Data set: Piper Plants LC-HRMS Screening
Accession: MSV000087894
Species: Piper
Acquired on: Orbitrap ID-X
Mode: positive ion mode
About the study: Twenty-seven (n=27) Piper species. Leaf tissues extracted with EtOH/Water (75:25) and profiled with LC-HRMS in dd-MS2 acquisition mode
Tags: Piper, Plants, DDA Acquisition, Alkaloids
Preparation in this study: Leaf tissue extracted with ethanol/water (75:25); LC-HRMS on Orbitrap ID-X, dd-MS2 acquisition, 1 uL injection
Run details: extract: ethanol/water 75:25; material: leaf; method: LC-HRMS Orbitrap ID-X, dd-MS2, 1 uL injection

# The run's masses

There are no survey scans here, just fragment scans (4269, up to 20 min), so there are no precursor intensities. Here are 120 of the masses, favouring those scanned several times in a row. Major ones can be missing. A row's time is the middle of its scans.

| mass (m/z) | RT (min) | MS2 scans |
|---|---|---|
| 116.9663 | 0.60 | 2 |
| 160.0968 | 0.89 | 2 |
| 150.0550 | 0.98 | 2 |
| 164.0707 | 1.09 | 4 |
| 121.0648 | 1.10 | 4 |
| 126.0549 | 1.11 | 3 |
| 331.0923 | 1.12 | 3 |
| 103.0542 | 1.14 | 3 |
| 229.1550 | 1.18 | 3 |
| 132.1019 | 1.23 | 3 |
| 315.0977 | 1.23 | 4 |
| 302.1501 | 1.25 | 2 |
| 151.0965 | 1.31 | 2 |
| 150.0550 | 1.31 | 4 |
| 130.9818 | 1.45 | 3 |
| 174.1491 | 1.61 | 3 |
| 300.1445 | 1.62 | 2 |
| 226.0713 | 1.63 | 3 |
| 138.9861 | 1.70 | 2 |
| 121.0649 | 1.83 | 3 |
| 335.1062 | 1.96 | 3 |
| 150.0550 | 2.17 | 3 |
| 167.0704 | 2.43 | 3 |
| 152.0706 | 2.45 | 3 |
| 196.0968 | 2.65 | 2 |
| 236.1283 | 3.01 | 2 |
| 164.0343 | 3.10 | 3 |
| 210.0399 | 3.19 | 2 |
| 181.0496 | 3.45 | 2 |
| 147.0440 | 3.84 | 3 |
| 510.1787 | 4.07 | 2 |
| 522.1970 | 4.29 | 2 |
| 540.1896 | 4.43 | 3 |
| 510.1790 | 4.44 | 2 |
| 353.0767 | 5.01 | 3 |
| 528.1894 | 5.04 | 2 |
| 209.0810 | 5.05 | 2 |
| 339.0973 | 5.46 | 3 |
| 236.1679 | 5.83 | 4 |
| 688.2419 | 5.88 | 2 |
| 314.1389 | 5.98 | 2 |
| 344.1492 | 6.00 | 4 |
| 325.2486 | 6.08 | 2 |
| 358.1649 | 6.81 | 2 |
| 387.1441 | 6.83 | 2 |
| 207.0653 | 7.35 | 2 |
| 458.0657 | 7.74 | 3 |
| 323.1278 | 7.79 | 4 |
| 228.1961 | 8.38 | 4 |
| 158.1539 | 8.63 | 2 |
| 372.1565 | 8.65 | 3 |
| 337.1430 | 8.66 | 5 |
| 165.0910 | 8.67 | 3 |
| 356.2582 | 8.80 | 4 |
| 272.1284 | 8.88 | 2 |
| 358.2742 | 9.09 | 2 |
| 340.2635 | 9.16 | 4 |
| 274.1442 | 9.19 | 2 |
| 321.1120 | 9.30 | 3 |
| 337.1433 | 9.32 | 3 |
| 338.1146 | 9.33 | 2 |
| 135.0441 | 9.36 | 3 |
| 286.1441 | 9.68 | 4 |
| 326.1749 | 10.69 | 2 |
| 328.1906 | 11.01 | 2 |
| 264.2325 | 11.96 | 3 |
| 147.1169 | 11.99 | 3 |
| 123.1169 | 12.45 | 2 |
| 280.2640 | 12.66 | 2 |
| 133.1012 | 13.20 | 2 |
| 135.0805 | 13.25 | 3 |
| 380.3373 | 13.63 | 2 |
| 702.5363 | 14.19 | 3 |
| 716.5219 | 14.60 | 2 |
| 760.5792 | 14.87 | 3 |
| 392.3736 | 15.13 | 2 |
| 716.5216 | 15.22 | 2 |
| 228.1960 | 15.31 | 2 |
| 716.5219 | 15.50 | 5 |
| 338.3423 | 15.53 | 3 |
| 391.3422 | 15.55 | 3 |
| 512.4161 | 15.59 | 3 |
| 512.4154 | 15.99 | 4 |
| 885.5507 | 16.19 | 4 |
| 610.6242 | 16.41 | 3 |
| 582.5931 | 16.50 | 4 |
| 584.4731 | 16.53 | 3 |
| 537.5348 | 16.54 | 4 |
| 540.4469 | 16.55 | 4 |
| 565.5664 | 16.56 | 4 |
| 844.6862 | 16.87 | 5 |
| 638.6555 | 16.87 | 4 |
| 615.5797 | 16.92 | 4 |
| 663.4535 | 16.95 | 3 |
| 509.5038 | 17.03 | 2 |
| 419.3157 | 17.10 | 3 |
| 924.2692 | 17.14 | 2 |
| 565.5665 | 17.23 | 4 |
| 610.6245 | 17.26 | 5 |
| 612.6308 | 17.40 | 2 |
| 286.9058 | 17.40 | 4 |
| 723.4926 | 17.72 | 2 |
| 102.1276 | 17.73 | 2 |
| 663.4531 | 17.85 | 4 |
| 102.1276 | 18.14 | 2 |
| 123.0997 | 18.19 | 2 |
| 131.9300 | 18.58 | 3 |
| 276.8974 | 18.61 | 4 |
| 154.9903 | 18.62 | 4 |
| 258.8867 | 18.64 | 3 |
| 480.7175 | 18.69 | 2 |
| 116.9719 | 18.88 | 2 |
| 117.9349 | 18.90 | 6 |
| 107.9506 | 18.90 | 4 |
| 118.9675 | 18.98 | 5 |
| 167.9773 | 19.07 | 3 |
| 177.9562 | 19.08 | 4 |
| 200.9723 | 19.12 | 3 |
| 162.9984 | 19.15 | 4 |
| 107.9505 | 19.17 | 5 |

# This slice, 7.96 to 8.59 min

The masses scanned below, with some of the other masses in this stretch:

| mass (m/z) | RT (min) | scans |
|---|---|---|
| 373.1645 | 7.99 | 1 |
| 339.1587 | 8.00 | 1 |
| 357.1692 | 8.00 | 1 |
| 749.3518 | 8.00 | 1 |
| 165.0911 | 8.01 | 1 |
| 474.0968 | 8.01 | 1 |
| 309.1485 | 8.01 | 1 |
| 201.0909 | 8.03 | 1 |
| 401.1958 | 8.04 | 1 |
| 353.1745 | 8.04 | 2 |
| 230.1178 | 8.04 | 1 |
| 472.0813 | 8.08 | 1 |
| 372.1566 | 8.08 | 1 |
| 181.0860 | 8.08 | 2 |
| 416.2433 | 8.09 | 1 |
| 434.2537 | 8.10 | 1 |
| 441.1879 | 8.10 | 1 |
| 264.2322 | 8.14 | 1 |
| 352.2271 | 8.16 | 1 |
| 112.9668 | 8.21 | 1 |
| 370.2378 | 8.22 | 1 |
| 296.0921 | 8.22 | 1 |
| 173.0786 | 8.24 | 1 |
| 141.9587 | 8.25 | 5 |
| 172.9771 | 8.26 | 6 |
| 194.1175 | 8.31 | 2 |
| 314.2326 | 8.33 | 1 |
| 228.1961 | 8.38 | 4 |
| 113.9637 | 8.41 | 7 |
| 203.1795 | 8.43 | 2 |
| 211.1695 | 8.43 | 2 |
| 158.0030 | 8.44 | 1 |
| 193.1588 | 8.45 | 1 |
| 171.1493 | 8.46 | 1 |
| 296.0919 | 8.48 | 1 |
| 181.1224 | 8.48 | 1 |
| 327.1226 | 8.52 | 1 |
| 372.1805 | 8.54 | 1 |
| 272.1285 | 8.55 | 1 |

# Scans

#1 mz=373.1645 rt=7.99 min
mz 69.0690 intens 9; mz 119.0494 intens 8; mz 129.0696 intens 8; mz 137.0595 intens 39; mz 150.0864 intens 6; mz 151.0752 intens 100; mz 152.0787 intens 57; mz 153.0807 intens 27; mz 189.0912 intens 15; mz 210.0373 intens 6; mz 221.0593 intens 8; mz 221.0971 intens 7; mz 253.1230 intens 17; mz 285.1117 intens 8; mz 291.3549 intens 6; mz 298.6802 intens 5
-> Likely formula C21H24O6 ([M+H]+, ion C21H25O6+). Likely class: Furanoid lignans.
Structure candidates for C21H24O6 [M+H]+, most likely first:
- arctigenin, COc1cc(CC2C(=O)OCC2Cc2ccc(OC)c(OC)c2)ccc1O: 0.09
- Buplerol, COc1cc(CC2COC(=O)C2Cc2ccc(OC)c(OC)c2)ccc1O: 0.05
- none of these: 0.86
Peaks:
- 69.0690: C5H9+
- 119.0494: C8H7O+
- 129.0696: C10H9+
- 137.0595: C8H9O2+
- 151.0752: C9H11O2+
- 189.0912: C12H13O2+
- 285.1117: C17H17O4+ (loss of C4H8O2)

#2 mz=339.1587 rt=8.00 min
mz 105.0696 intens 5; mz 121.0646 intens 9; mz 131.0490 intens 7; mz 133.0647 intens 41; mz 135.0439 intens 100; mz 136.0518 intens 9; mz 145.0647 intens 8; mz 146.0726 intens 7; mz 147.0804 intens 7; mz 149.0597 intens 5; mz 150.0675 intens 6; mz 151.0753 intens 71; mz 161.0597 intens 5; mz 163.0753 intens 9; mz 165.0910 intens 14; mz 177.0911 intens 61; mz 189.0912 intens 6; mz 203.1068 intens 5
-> The ion is C21H23O4+.
Peaks:
- 105.0696: C8H9+
- 121.0646: C8H9O+
- 131.0490: C9H7O+
- 133.0647: C9H9O+
- 135.0439: C8H7O2+
- 145.0647: C10H9O+
- 147.0804: C10H11O+
- 149.0597: C9H9O2+
- 151.0753: C9H11O2+
- 161.0597: C10H9O2+
- 163.0753: C10H11O2+
- 165.0910: C10H13O2+
- 177.0911: C11H13O2+
- 189.0912: C12H13O2+
- 203.1068: C13H15O2+

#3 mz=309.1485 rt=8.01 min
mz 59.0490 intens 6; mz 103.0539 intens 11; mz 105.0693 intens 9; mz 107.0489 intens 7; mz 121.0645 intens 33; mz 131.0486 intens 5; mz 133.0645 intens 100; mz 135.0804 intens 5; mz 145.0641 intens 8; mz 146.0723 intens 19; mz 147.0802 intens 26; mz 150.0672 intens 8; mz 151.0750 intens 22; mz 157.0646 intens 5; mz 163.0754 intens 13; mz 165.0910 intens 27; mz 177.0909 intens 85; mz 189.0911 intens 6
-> The ion is C20H21O3+.
Peaks:
- 59.0490: C3H7O+
- 103.0539: C8H7+
- 105.0693: C8H9+
- 107.0489: C7H7O+
- 121.0645: C8H9O+
- 131.0486: C9H7O+
- 133.0645: C9H9O+
- 135.0804: C9H11O+
- 145.0641: C10H9O+
- 146.0723: C10H10O+•
- 147.0802: C10H11O+
- 151.0750: C9H11O2+
- 157.0646: C11H9O+
- 163.0754: C10H11O2+
- 165.0910: C10H13O2+
- 177.0909: C11H13O2+
- 189.0911: C12H13O2+

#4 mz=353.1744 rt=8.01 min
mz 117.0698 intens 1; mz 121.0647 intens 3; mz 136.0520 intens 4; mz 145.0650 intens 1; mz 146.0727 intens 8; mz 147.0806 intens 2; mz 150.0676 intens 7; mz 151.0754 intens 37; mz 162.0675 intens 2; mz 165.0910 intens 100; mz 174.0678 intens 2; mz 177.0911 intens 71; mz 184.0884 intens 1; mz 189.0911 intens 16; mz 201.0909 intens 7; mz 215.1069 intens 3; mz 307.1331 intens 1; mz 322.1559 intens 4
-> Tentative composition C22H25O4+.
Peaks:
- 151.0754: C9H11O2+
- 165.0910: C10H13O2+
- 177.0911: C11H13O2+
- 189.0911: C12H13O2+
- 201.0909: C13H13O2+

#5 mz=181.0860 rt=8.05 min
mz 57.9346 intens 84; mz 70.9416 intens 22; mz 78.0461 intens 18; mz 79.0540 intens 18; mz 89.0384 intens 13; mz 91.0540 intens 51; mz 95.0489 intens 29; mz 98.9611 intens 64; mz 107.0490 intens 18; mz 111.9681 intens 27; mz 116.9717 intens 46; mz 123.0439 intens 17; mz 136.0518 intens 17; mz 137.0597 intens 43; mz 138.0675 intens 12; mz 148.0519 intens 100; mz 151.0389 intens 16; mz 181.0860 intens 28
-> The ion is C10H13O3+.
Structure candidates for C10H14O4 [M+H-H2O]+, most likely first:
- 3,4,5-Trimethoxybenzyl alcohol, COc1cc(CO)cc(OC)c1OC: 0.16
- none of these: 0.84
Peaks:
- 78.0461: C6H6+•
- 79.0540: C6H7+
- 89.0384: C7H5+ (loss of C3H8O3)
- 91.0540: C7H7+ (loss of C3H6O3)
- 95.0489: C6H7O+ (loss of C4H6O2)
- 107.0490: C7H7O+ (loss of C3H6O2)
- 123.0439: C7H7O2+ (loss of C3H6O)
- 136.0518: C8H8O2+•
- 137.0597: C8H9O2+ (loss of C2H4O)
- 138.0675: C8H10O2+•
- 148.0519: C9H8O2+•
- 151.0389: C8H7O3+ (loss of C2H6)
- 181.0860: C10H13O3+ precursor

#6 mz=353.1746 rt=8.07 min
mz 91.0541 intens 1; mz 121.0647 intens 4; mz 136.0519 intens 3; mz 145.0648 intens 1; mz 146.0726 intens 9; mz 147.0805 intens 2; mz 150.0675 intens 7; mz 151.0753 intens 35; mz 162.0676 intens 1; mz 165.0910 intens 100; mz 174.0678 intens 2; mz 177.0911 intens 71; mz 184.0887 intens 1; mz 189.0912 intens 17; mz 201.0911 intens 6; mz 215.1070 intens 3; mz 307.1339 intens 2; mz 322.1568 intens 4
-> Tentative composition C22H25O4+.
Peaks:
- 121.0647: C8H9O+
- 151.0753: C9H11O2+
- 165.0910: C10H13O2+
- 177.0911: C11H13O2+
- 189.0912: C12H13O2+
- 201.0911: C13H13O2+

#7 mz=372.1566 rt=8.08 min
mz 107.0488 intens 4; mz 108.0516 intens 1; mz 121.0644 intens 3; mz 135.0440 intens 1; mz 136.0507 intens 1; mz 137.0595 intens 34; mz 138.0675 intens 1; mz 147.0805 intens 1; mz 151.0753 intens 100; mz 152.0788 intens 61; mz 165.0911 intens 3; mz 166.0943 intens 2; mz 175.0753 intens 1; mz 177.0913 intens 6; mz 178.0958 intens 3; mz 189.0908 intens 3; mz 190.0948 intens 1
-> Low-mass fragments fit 151.0753 C9H11O2+. Formula candidates: C14H27N3NaO5S+, score 0.15; C19H22N3O5+, score 0.10. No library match.

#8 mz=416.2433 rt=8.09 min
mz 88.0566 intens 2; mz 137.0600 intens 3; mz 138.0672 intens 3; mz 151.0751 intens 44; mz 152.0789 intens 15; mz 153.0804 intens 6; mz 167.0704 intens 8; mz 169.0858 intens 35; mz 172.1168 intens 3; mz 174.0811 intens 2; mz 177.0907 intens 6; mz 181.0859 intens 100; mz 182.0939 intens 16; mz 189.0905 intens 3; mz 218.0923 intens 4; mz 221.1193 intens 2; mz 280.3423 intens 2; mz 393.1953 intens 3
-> The ion is C24H34NO5+.
Peaks:
- 151.0751: C9H11O2+
- 167.0704: C9H11O3+
- 169.0858: C9H13O3+
- 177.0907: C11H13O2+
- 181.0859: C10H13O3+
- 182.0939: C10H14O3+•

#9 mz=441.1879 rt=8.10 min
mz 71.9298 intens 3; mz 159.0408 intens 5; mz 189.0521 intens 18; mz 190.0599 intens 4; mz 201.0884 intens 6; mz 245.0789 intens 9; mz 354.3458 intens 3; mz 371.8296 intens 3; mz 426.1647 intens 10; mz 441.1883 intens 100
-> Likely formula C23H30O7 ([M+Na]+, ion C23H30NaO7+).
Peaks:
- 159.0408: C8H8NaO2+
- 189.0521: C9H10NaO3+
- 190.0599: C9H11NaO3+•
- 201.0884: C11H14NaO2+
- 245.0789: C12H14NaO4+
- 426.1647: C22H27NaO7+•
- 441.1883: C23H30NaO7+ precursor

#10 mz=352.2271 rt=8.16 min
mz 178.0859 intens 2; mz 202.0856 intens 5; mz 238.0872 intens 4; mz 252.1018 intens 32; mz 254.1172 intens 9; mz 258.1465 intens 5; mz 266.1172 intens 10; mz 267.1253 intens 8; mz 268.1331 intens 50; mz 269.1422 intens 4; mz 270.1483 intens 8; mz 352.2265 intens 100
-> The ion is C23H30NO2+.
Peaks:
- 178.0859: C10H12NO2+
- 202.0856: C12H12NO2+
- 252.1018: C16H14NO2+
- 254.1172: C16H16NO2+ (loss of C7H14)
- 266.1172: C17H16NO2+ (loss of C6H14)
- 267.1253: C17H17NO2+•
- 268.1331: C17H18NO2+ (loss of C6H12)
- 270.1483: C17H20NO2+ (loss of C6H10)
- 352.2265: C23H30NO2+ precursor

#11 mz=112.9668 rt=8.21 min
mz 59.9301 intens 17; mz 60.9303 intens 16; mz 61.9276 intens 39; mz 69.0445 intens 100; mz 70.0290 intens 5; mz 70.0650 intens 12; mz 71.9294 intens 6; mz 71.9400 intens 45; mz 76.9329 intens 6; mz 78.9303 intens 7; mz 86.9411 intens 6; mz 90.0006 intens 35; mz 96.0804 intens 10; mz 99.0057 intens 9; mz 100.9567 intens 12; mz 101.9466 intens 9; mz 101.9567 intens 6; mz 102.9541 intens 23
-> Reads as inorganic or metal-containing ion.

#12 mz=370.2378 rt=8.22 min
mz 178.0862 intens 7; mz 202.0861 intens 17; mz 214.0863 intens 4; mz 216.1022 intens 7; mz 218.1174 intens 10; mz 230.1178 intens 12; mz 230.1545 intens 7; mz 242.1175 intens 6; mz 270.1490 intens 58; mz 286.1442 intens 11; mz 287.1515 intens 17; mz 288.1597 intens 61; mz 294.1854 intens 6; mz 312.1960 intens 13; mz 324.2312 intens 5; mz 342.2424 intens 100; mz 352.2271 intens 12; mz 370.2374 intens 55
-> The ion is C23H32NO3+.
Peaks:
- 178.0862: C10H12NO2+
- 202.0861: C12H12NO2+
- 214.0863: C13H12NO2+
- 216.1022: C13H14NO2+
- 218.1174: C13H16NO2+
- 230.1178: C14H16NO2+
- 242.1175: C15H16NO2+
- 270.1490: C17H20NO2+
- 286.1442: C17H20NO3+ (loss of C6H12)
- 287.1515: C17H21NO3+•
- 288.1597: C17H22NO3+ (loss of C6H10)
- 294.1854: C20H24NO+ (loss of C3H8O2)
- 312.1960: C20H26NO2+ (loss of C3H6O)
- 324.2312: C22H30NO+ (loss of CH2O2)
- 342.2424: C22H32NO2+ (loss of CO)
- 352.2271: C23H30NO2+ (loss of H2O)
- 370.2374: C23H32NO3+ precursor

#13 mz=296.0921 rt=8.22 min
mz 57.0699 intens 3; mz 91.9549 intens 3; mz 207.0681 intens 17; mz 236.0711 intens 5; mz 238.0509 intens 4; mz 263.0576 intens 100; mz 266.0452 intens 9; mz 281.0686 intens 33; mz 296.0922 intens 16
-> [M+H]+, C17H13NO4, COc1c(OC)c(O)c2c3c(cc4ccccc42)NC(=O)c13, Piperolactam D [level 2]. Class: Alkaloids and derivatives / Aristolactams.
Peaks:
- 207.0681: C14H9NO+•
- 236.0711: C15H10NO2+ (loss of C2H4O2)
- 263.0576: C16H9NO3+•
- 266.0452: C15H8NO4+ (loss of C2H6)
- 281.0686: C16H11NO4+•
- 296.0922: C17H14NO4+ precursor

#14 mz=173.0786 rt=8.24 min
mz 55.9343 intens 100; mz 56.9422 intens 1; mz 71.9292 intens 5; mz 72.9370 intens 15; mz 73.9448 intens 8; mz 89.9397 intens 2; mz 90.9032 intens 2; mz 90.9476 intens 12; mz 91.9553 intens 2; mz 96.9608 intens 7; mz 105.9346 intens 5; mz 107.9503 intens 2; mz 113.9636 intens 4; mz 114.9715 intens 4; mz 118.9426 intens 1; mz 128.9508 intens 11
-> Reads as inorganic or metal-containing ion.

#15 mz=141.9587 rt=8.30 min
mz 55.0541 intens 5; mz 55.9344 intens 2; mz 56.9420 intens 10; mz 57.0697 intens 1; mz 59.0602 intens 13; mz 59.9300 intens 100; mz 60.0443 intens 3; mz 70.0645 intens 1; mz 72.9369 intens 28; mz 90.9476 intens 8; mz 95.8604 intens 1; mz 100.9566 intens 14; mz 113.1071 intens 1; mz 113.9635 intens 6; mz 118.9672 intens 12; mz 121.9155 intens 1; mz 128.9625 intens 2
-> Reads as inorganic or metal-containing ion.

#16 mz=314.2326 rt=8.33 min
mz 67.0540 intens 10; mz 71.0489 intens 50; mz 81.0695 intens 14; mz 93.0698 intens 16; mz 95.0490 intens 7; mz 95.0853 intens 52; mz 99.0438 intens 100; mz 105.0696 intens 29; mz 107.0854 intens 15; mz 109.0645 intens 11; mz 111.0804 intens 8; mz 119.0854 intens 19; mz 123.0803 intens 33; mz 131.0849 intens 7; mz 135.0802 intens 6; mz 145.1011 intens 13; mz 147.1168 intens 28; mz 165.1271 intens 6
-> The ion is C17H32NO4+.
Peaks:
- 67.0540: C5H7+
- 71.0489: C4H7O+
- 81.0695: C6H9+
- 93.0698: C7H9+
- 95.0490: C6H7O+
- 95.0853: C7H11+
- 99.0438: C5H7O2+
- 105.0696: C8H9+
- 107.0854: C8H11+
- 109.0645: C7H9O+
- 111.0804: C7H11O+
- 119.0854: C9H11+
- 123.0803: C8H11O+
- 131.0849: C10H11+
- 135.0802: C9H11O+
- 145.1011: C11H13+
- 147.1168: C11H15+
- 165.1271: C11H17O+

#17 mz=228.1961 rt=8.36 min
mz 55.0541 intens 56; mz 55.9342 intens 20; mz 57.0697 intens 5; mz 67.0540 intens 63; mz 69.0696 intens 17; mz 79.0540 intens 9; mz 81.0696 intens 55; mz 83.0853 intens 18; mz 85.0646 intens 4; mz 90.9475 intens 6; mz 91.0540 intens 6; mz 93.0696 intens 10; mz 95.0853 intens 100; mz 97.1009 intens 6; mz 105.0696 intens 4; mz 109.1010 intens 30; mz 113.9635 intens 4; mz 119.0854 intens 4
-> The ion is C13H26NO2+.
Peaks:
- 55.0541: C4H7+
- 57.0697: C4H9+
- 67.0540: C5H7+
- 69.0696: C5H9+
- 79.0540: C6H7+
- 81.0696: C6H9+
- 83.0853: C6H11+
- 85.0646: C5H9O+
- 91.0540: C7H7+
- 93.0696: C7H9+
- 95.0853: C7H11+
- 97.1009: C7H13+
- 105.0696: C8H9+
- 109.1010: C8H13+
- 119.0854: C9H11+

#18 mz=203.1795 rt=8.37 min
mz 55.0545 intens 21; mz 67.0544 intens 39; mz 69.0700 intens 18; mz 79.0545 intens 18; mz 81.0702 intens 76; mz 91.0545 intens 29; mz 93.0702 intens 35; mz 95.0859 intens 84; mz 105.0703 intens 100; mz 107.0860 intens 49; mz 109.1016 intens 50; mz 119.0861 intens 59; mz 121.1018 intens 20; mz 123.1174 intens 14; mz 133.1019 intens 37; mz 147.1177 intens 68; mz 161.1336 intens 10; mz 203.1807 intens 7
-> The ion is C15H23+.
Peaks:
- 55.0545: C4H7+
- 67.0544: C5H7+
- 69.0700: C5H9+
- 79.0545: C6H7+
- 81.0702: C6H9+
- 91.0545: C7H7+
- 93.0702: C7H9+
- 95.0859: C7H11+
- 105.0703: C8H9+ (loss of C7H14)
- 107.0860: C8H11+ (loss of C7H12)
- 109.1016: C8H13+ (loss of C7H10)
- 119.0861: C9H11+ (loss of C6H12)
- 121.1018: C9H13+ (loss of C6H10)
- 123.1174: C9H15+ (loss of C6H8)
- 203.1807: C15H23+ precursor

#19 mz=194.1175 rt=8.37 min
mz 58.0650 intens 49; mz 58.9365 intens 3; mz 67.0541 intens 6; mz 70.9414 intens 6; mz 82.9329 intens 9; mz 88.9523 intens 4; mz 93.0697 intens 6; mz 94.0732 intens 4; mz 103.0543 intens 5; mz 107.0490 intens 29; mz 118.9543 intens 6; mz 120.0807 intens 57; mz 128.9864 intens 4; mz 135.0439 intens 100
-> [M]+ of C11H16NO2; a weak lead is (4-carboxyphenyl)methyl-trimethylazanium, C[N+](C)(C)Cc1ccc(C(=O)O)cc1 or something close to it.
Structure candidates for C11H16NO2 [M]+, most likely first:
- (4-carboxyphenyl)methyl-trimethylazanium, C[N+](C)(C)Cc1ccc(C(=O)O)cc1: 0.45
- (3-carboxyphenyl)methyl-trimethylazanium, C[N+](C)(C)Cc1cccc(C(=O)O)c1: 0.06
- none of these: 0.49
Peaks:
- 58.0650: C3H8N+
- 67.0541: C5H7+
- 93.0697: C7H9+
- 103.0543: C8H7+ (loss of C3H9NO2)
- 107.0490: C7H7O+ (loss of C4H9NO)
- 120.0807: C8H10N+ (loss of C3H6O2)
- 135.0439: C8H7O2+ (loss of C3H9N)

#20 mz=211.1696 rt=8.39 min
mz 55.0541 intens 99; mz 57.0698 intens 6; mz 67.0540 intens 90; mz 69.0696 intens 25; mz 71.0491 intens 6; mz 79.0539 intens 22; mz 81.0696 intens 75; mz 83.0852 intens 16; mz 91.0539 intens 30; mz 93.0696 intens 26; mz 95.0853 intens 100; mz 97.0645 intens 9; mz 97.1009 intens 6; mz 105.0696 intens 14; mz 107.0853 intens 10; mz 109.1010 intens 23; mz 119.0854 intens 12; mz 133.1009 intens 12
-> The ion is C13H23O2+.
Peaks:
- 55.0541: C4H7+
- 57.0698: C4H9+
- 67.0540: C5H7+
- 69.0696: C5H9+
- 71.0491: C4H7O+
- 79.0539: C6H7+
- 81.0696: C6H9+
- 83.0852: C6H11+
- 91.0539: C7H7+
- 93.0696: C7H9+
- 95.0853: C7H11+
- 97.0645: C6H9O+
- 97.1009: C7H13+
- 105.0696: C8H9+
- 107.0853: C8H11+
- 109.1010: C8H13+
- 133.1009: C10H13+

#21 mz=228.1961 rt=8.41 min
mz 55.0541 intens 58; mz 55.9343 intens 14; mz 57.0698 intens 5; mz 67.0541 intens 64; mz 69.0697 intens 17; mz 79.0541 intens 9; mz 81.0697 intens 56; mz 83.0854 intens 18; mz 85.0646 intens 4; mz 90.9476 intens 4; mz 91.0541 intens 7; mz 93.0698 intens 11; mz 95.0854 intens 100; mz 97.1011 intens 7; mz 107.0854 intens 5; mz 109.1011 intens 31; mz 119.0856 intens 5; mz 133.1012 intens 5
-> The ion is C13H26NO2+.
Peaks:
- 55.0541: C4H7+
- 57.0698: C4H9+
- 67.0541: C5H7+
- 69.0697: C5H9+
- 79.0541: C6H7+
- 81.0697: C6H9+
- 83.0854: C6H11+
- 91.0541: C7H7+
- 93.0698: C7H9+
- 95.0854: C7H11+
- 97.1011: C7H13+
- 107.0854: C8H11+
- 109.1011: C8H13+
- 119.0856: C9H11+
- 133.1012: C10H13+

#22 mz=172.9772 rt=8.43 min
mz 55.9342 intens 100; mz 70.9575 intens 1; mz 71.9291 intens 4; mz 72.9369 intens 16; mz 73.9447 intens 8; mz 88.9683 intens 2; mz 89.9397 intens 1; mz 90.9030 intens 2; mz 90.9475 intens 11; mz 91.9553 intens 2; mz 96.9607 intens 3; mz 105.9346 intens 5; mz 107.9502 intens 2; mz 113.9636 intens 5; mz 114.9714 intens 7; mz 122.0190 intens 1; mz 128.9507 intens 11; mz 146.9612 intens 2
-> Reads as inorganic or metal-containing ion.

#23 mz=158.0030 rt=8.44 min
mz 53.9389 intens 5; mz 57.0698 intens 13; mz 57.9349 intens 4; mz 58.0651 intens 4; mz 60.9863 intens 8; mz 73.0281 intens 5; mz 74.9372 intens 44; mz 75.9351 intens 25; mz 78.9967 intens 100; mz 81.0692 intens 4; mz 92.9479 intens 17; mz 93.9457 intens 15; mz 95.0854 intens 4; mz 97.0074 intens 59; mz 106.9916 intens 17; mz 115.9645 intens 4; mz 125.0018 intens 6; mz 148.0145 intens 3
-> Formula: undetermined. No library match.

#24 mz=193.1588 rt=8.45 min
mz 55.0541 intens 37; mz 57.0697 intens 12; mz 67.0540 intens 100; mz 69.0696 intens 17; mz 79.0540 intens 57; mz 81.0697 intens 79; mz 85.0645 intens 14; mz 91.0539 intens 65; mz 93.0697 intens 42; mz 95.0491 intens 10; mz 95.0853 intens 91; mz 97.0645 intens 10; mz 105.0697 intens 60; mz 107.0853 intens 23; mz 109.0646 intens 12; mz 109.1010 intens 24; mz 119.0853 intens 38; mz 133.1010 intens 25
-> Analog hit: b-Caryophyllene oxide | C=C1CCC2OC2(C)CCC2C1CC2(C)C | [M+H]+ | delta -28.0313 | -C2H4. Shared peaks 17, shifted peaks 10. Formula C13H20O, [M+H]+. The link is tentative.
Peaks:
- 55.0541: C4H7+
- 57.0697: C4H9+
- 67.0540: C5H7+
- 69.0696: C5H9+
- 79.0540: C6H7+
- 81.0697: C6H9+
- 85.0645: C5H9O+
- 91.0539: C7H7+
- 93.0697: C7H9+
- 95.0491: C6H7O+ (loss of C7H14)
- 95.0853: C7H11+ (loss of C6H10O)
- 97.0645: C6H9O+ (loss of C7H12)
- 105.0697: C8H9+ (loss of C5H12O)
- 107.0853: C8H11+ (loss of C5H10O)
- 109.0646: C7H9O+ (loss of C6H12)
- 109.1010: C8H13+ (loss of C5H8O)
- 119.0853: C9H11+ (loss of C4H10O)
- 133.1010: C10H13+ (loss of C3H8O)

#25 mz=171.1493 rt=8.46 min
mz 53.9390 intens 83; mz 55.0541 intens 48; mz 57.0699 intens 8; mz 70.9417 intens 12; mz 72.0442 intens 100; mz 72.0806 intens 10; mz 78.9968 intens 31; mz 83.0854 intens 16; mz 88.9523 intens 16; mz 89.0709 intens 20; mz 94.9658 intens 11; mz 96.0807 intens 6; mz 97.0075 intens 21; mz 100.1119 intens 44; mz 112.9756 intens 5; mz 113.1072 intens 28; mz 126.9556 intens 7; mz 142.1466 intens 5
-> Likely formula C9H18N2O ([M+H]+, ion C9H19N2O+).
Peaks:
- 55.0541: C4H7+
- 57.0699: C4H9+
- 72.0442: C3H6NO+ (loss of C6H13N)
- 72.0806: C4H10N+ (loss of C5H9NO)
- 83.0854: C6H11+ (loss of C3H8N2O)
- 89.0709: C3H9N2O+ (loss of C6H10)
- 96.0807: C6H10N+ (loss of C3H9NO)
- 100.1119: C6H14N+ (loss of C3H5NO)
- 113.1072: C6H13N2+ (loss of C3H6O)

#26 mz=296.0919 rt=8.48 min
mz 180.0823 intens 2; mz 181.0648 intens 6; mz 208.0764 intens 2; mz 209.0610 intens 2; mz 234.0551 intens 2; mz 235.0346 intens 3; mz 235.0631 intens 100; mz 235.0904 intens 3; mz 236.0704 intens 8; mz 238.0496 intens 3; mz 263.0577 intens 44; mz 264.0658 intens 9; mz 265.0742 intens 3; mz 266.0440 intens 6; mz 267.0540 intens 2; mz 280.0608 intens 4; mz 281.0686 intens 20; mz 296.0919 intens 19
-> [M+H]+ of C17H13NO4; a weak lead is Piperolactam D, COc1c(OC)c(O)c2c3c(cc4ccccc42)NC(=O)c13 or something close to it.
Peaks:
- 181.0648: C13H9O+
- 235.0631: C15H9NO2+•
- 236.0704: C15H10NO2+ (loss of C2H4O2)
- 263.0577: C16H9NO3+•
- 264.0658: C16H10NO3+ (loss of CH4O)
- 266.0440: C15H8NO4+ (loss of C2H6)
- 281.0686: C16H11NO4+•
- 296.0919: C17H14NO4+ precursor

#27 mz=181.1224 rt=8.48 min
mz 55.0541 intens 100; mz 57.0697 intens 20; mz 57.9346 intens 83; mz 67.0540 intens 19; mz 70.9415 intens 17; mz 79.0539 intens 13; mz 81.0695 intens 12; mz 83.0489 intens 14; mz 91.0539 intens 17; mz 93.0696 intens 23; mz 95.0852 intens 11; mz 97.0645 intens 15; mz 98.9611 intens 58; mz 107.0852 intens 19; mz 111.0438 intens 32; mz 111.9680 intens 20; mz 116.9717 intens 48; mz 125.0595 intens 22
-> Likely formula C11H16O2 ([M+H]+, ion C11H17O2+).
Structure candidates for C11H16O2 [M+H]+, most likely first:
- Dihydroactinidiolide, CC1(C)CCCC2(C)OC(=O)C=C12: 0.05
- 3,4-dimethyl-1-oxaspiro[4.5]dec-3-en-2-one, CC1=C(C)C2(CCCCC2)OC1=O: 0.05
- none of these: 0.90
Peaks:
- 55.0541: C4H7+
- 57.0697: C4H9+
- 67.0540: C5H7+
- 79.0539: C6H7+
- 81.0695: C6H9+
- 83.0489: C5H7O+ (loss of C6H10O)
- 91.0539: C7H7+ (loss of C4H10O2)
- 93.0696: C7H9+ (loss of C4H8O2)
- 95.0852: C7H11+ (loss of C4H6O2)
- 97.0645: C6H9O+ (loss of C5H8O)
- 107.0852: C8H11+ (loss of C3H6O2)
- 111.0438: C6H7O2+ (loss of C5H10)
- 125.0595: C7H9O2+ (loss of C4H8)

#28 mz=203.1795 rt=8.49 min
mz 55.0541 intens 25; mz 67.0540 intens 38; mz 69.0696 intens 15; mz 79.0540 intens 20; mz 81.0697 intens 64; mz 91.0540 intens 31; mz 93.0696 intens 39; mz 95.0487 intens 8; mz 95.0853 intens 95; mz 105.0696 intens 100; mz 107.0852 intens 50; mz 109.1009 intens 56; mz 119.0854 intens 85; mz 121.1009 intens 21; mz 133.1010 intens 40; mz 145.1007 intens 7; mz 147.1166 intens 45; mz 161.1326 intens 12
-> The ion is C15H23+.
Peaks:
- 55.0541: C4H7+
- 67.0540: C5H7+
- 69.0696: C5H9+
- 79.0540: C6H7+
- 81.0697: C6H9+
- 91.0540: C7H7+
- 93.0696: C7H9+
- 95.0853: C7H11+
- 105.0696: C8H9+ (loss of C7H14)
- 107.0852: C8H11+ (loss of C7H12)
- 109.1009: C8H13+ (loss of C7H10)
- 119.0854: C9H11+ (loss of C6H12)
- 121.1009: C9H13+ (loss of C6H10)
- 133.1010: C10H13+ (loss of C5H10)
- 145.1007: C11H13+ (loss of C4H10)
- 147.1166: C11H15+ (loss of C4H8)
- 161.1326: C12H17+ (loss of C3H6)

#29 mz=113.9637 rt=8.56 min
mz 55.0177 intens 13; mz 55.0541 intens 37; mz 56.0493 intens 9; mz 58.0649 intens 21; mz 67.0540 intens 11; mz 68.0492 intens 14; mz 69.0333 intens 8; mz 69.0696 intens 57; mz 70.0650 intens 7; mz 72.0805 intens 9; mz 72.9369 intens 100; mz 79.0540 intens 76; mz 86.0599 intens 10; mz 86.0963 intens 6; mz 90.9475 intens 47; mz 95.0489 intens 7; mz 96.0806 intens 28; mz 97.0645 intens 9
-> Formula: undetermined. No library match.

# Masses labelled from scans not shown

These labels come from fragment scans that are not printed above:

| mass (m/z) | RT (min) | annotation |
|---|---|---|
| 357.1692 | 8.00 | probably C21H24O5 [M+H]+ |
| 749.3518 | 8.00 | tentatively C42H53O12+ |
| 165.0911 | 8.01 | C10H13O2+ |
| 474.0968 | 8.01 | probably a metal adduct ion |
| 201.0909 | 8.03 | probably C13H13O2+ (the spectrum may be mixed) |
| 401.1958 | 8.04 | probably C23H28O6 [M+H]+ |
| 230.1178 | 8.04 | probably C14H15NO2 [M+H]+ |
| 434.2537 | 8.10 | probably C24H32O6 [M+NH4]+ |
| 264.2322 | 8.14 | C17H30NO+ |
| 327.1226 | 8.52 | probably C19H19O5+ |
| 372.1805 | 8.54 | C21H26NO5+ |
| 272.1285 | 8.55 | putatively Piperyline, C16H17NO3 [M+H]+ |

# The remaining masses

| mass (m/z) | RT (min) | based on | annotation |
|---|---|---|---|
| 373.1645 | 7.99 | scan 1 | probably C21H24O6 [M+H]+ |
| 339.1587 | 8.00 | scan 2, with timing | probably [M+H-H2O]+ of the molecule that gives 357.1692 (C21H24O5) |
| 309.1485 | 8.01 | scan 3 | C20H21O3+ |
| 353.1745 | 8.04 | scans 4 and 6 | tentatively C22H25O4+ |
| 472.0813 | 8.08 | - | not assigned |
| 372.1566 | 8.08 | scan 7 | not assigned |
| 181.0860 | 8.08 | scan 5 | C10H13O3+ |
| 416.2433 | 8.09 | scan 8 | C24H34NO5+ |
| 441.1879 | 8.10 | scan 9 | probably C23H30O7 [M+Na]+ |
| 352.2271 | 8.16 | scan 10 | C23H30NO2+ |
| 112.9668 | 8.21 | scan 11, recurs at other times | probably an inorganic or metal-containing ion (perhaps background, or a peak's tail) |
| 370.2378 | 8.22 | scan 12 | C23H32NO3+ |
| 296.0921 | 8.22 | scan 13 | putatively Piperolactam D, C17H13NO4 [M+H]+ |
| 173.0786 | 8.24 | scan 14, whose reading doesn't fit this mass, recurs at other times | not assigned (perhaps background, or a peak's tail) |
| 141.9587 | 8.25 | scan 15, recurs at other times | probably an inorganic or metal-containing ion (perhaps background, or a peak's tail) |
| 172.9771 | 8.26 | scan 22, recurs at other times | probably an inorganic or metal-containing ion (perhaps background, or a peak's tail) |
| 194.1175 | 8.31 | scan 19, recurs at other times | tentatively (4-carboxyphenyl)methyl-trimethylazanium or an isomer, C11H16NO2 [M]+, usually a lab contaminant (perhaps background, or a peak's tail) |
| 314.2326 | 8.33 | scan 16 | C17H32NO4+ |
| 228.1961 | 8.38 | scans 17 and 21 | C13H26NO2+ |
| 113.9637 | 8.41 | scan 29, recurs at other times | not assigned (perhaps background, or a peak's tail) |
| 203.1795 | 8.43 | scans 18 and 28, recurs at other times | C15H23+ (perhaps background, or a peak's tail) |
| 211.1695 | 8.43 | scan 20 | C13H23O2+ |
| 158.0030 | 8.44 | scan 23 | not assigned |
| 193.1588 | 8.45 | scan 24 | probably C13H20O [M+H]+ |
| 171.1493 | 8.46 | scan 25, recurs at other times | probably C9H18N2O [M+H]+ (perhaps background, or a peak's tail) |
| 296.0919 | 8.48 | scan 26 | tentatively Piperolactam D or an isomer, C17H13NO4 [M+H]+ |
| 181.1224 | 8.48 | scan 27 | probably C11H16O2 [M+H]+ |

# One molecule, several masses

- At 8.00 min, 2 masses probably come from one molecule, C21H24O5: 357.1692 [M+H]+ and 339.1587 [M+H-H2O]+.